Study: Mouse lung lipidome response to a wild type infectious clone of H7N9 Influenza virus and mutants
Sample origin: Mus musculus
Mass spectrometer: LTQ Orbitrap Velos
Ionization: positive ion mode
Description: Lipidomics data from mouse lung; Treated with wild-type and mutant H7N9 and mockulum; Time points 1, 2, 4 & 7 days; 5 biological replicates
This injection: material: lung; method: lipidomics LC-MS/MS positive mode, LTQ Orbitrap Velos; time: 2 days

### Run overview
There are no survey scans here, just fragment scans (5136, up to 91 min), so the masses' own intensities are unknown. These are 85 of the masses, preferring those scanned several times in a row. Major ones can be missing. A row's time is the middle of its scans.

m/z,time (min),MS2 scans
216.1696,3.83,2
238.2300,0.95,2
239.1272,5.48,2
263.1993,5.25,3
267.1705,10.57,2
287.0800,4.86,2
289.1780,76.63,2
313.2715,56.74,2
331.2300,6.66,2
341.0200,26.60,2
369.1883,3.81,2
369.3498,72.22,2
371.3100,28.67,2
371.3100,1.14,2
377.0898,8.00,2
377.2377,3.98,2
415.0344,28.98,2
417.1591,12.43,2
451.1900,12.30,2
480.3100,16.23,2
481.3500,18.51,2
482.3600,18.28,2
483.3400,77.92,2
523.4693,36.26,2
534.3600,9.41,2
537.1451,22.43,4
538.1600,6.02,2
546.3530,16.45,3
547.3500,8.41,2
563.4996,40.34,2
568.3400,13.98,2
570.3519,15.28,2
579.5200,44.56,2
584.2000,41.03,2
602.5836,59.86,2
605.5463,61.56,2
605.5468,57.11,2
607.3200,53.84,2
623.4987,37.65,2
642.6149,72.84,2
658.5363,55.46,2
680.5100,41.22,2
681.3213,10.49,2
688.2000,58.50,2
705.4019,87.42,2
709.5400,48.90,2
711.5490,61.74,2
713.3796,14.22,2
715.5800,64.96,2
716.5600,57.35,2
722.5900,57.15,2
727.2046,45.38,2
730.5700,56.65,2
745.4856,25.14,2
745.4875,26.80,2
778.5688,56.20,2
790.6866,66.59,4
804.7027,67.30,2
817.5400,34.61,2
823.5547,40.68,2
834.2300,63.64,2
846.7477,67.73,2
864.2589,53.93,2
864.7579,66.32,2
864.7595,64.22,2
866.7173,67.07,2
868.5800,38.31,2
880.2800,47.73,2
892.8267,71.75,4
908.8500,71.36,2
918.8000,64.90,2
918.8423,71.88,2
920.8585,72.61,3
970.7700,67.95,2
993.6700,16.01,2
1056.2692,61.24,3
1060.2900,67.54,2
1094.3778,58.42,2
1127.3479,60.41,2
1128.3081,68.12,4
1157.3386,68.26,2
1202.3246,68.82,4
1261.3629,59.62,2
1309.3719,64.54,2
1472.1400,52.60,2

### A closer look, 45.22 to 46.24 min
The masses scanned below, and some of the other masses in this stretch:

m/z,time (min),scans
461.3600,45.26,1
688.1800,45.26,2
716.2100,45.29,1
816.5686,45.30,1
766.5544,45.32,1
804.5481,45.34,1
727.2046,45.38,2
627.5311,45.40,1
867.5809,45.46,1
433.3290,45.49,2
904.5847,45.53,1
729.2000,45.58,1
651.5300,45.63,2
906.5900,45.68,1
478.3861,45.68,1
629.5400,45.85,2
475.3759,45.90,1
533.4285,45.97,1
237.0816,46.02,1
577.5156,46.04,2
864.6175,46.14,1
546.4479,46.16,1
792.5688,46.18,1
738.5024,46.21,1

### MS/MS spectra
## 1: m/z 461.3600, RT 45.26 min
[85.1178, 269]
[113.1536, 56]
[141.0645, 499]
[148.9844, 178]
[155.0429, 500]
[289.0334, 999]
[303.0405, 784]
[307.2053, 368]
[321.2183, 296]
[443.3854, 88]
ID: Best ion formula, uncertain: C29H49O4+. Another ion of the same compound would help confirm this. Some main peaks are unassigned, so the spectrum may be mixed.

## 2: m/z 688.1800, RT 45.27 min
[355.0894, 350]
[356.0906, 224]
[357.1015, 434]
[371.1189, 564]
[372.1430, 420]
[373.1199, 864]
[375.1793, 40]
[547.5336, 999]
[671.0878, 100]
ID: Likely siloxane background ion. A better scan would help confirm this. (p = 0.81)

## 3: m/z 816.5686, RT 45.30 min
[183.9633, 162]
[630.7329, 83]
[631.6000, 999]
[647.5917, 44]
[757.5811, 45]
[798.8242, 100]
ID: A weak lead: PS 38:2, C44H82NO10P, [M+H]+. A better scan would help confirm this. (p = 0.70).
Assigned peaks:
- 183.9633 C2H3NO7P+
- 631.6000 C42H79O3+
- 647.5917 C42H79O4+

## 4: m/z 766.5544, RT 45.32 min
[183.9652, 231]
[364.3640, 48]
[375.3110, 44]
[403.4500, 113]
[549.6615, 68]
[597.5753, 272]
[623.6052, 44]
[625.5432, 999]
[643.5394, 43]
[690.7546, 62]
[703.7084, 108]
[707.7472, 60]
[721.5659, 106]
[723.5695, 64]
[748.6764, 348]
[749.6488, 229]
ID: Best ion formula, uncertain: C40H81NO10P+. A better scan would help confirm this.

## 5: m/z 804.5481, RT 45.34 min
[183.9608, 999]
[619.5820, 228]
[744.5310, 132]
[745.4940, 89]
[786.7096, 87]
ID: Best ion formula, uncertain: C46H79NO8P+. A better scan would help confirm this. Some main peaks are unassigned, so the spectrum may be mixed.

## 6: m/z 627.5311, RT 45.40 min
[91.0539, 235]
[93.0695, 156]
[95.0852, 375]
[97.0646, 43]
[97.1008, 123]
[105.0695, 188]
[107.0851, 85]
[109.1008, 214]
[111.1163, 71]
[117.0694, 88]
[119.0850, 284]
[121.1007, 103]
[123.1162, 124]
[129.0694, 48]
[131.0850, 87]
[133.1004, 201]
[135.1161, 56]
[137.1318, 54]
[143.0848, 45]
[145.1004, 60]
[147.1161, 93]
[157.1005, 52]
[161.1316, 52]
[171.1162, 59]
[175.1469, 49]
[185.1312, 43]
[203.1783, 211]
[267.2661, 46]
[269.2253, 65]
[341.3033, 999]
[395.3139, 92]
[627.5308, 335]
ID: The ion is C41H71O4+. (p = 0.96). Class: Glycerolipids.
Assigned peaks:
- 91.0539 C7H7+
- 93.0695 C7H9+
- 95.0852 C7H11+
- 97.0646 C6H9O+
- 97.1008 C7H13+
- 105.0695 C8H9+
- 107.0851 C8H11+
- 109.1008 C8H13+
- 111.1163 C8H15+
- 117.0694 C9H9+
- 119.0850 C9H11+
- 121.1007 C9H13+
- 123.1162 C9H15+
- 129.0694 C10H9+
- 131.0850 C10H11+
- 133.1004 C10H13+
- 135.1161 C10H15+
- 137.1318 C10H17+
- 143.0848 C11H11+
- 145.1004 C11H13+
- 147.1161 C11H15+
- 157.1005 C12H13+
- 161.1316 C12H17+
- 171.1162 C13H15+
- 175.1469 C13H19+
- 185.1312 C14H17+
- 203.1783 C15H23+
- 267.2661 C18H35O+
- 269.2253 C20H29+
- 341.3033 C21H41O3+
- 395.3139 C24H43O4+
- 627.5308 precursor

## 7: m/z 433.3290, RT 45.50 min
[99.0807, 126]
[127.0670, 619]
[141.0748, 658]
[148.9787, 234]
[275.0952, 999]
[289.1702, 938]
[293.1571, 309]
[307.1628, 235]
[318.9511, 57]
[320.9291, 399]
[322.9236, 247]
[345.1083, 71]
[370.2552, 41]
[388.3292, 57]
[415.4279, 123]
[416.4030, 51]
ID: Best ion formula, uncertain: C27H45O4+. A better scan would help confirm this. Some main peaks are unassigned, so the spectrum may be mixed.

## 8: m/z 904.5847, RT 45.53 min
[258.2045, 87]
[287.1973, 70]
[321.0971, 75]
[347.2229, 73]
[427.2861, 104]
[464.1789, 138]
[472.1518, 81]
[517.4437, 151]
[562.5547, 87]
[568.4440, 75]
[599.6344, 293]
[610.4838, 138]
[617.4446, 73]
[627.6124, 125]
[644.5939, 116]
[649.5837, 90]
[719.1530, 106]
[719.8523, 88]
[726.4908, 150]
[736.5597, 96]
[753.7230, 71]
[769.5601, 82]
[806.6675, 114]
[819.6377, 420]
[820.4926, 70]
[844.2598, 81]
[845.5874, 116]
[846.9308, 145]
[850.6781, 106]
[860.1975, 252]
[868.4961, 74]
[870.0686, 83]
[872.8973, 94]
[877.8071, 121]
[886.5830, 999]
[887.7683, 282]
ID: Best ion formula, uncertain: C47H87NO13P+. A better scan would help confirm this.

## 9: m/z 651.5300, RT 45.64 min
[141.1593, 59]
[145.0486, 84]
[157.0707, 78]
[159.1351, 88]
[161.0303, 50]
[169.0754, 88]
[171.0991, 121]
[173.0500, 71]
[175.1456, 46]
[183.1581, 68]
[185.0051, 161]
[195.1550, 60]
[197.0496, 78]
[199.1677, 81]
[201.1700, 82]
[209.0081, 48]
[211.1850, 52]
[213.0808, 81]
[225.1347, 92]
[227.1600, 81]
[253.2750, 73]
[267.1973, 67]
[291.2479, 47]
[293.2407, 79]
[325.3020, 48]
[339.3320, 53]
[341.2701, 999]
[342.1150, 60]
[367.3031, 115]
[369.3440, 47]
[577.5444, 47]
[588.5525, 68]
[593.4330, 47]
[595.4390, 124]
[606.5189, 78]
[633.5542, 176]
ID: The ion is C43H71O4+. A better scan would help confirm this.

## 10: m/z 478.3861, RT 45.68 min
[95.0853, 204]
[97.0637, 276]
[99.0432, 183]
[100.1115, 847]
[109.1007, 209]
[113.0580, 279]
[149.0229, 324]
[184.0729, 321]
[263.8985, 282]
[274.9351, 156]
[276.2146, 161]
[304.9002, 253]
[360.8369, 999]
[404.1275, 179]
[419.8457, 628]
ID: Low-mass fragments fit 109.1007 C8H13+, 100.1115 C6H14N+, 95.0853 C7H11+. No formula scored well. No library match.

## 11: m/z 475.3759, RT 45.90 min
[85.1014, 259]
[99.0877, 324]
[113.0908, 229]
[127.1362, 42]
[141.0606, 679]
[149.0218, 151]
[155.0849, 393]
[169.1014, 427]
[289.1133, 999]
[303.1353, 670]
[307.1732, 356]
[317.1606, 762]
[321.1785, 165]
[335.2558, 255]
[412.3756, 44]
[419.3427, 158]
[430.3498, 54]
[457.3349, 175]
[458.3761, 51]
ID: Low-mass fragments fit 155.0849 C12H11+, 85.1014 C6H13+. No formula scored well. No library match.

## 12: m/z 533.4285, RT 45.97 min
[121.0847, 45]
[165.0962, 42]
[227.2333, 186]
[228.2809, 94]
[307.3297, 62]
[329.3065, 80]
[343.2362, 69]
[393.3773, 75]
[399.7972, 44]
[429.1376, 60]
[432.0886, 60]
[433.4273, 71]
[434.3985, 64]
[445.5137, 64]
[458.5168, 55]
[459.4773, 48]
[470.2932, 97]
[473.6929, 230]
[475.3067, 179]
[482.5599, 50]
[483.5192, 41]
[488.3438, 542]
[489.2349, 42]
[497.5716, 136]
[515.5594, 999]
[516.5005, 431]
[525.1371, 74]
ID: Best ion formula, uncertain: C32H57N2O4+. A better scan would help confirm this. Some main peaks are unassigned, so the spectrum may be mixed.

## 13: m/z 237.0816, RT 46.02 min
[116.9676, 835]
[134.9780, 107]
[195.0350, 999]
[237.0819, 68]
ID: Likely inorganic or metal-containing ion. (p = 0.93)

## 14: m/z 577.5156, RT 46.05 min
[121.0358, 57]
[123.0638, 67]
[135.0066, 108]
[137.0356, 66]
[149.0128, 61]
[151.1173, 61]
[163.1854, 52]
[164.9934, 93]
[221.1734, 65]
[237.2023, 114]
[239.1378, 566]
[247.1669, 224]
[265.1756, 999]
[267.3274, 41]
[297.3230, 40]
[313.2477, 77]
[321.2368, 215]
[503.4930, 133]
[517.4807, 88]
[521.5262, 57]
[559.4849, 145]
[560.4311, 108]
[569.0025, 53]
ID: The ion is C37H69O4+. A better scan would help confirm this.

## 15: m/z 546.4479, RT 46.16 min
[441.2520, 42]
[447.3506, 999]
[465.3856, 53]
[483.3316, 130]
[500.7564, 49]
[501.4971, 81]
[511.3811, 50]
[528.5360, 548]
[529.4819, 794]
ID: Best ion formula, uncertain: C34H60NO4+. Some main peaks are unassigned, so the spectrum may be mixed.

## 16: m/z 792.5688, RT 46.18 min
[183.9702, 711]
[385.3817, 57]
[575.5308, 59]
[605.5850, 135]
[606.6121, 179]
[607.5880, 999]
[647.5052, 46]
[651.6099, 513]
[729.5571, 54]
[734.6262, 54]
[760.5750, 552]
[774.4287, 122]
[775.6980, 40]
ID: A weak lead: PS 36:0, C42H82NO10P, [M+H]+.

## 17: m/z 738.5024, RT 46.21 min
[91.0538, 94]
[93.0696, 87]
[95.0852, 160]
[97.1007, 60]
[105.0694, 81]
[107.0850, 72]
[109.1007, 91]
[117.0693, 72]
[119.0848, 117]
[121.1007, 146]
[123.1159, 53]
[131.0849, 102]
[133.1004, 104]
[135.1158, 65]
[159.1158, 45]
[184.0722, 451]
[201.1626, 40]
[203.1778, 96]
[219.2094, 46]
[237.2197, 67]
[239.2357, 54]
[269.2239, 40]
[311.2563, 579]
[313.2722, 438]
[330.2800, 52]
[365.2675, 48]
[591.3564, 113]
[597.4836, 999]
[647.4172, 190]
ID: The ion is C41H73NO8P+. (p = 1.00). Class: Glycerophospholipids.
Assigned peaks:
- 91.0538 C7H7+
- 93.0696 C7H9+
- 95.0852 C7H11+
- 97.1007 C7H13+
- 105.0694 C8H9+
- 107.0850 C8H11+
- 109.1007 C8H13+
- 117.0693 C9H9+
- 119.0848 C9H11+
- 121.1007 C9H13+
- 123.1159 C9H15+
- 131.0849 C10H11+
- 133.1004 C10H13+
- 135.1158 C10H15+
- 159.1158 C12H15+
- 184.0722 C5H15NO4P+
- 201.1626 C15H21+
- 203.1778 C15H23+
- 219.2094 C16H27+
- 237.2197 C16H29O+
- 239.2357 C16H31O+
- 311.2563 C19H35O3+
- 313.2722 C19H37O3+
- 365.2675 C22H37O4+

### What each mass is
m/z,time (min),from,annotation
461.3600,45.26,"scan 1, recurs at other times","tentatively C29H49O4+ (the spectrum may be mixed) (perhaps background, or a peak's tail)"
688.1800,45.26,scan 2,probably a siloxane background ion
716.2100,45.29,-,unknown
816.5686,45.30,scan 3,"tentatively PS 38:2, C44H82NO10P [M+H]+"
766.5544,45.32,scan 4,tentatively C40H81NO10P+
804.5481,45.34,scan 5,tentatively C46H79NO8P+ (the spectrum may be mixed)
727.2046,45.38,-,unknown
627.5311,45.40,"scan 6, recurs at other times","C41H71O4+ (perhaps background, or a peak's tail)"
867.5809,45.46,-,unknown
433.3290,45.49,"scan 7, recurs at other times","tentatively C27H45O4+ (the spectrum may be mixed) (perhaps background, or a peak's tail)"
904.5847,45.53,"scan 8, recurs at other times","tentatively C47H87NO13P+ (perhaps background, or a peak's tail)"
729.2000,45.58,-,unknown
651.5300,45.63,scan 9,probably C43H71O4+
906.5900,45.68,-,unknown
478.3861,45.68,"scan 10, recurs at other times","unknown (perhaps background, or a peak's tail)"
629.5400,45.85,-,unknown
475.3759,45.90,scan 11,unknown
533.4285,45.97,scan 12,tentatively C32H57N2O4+ (the spectrum may be mixed)
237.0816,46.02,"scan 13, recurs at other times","probably an inorganic or metal-containing ion (perhaps background, or a peak's tail)"
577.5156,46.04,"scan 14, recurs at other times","probably C37H69O4+ (perhaps background, or a peak's tail)"
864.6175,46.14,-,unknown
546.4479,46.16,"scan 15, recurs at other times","tentatively C34H60NO4+ (the spectrum may be mixed) (perhaps background, or a peak's tail)"
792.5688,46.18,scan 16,"tentatively PS 36:0, C42H82NO10P [M+H]+"
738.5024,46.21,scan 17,C41H73NO8P+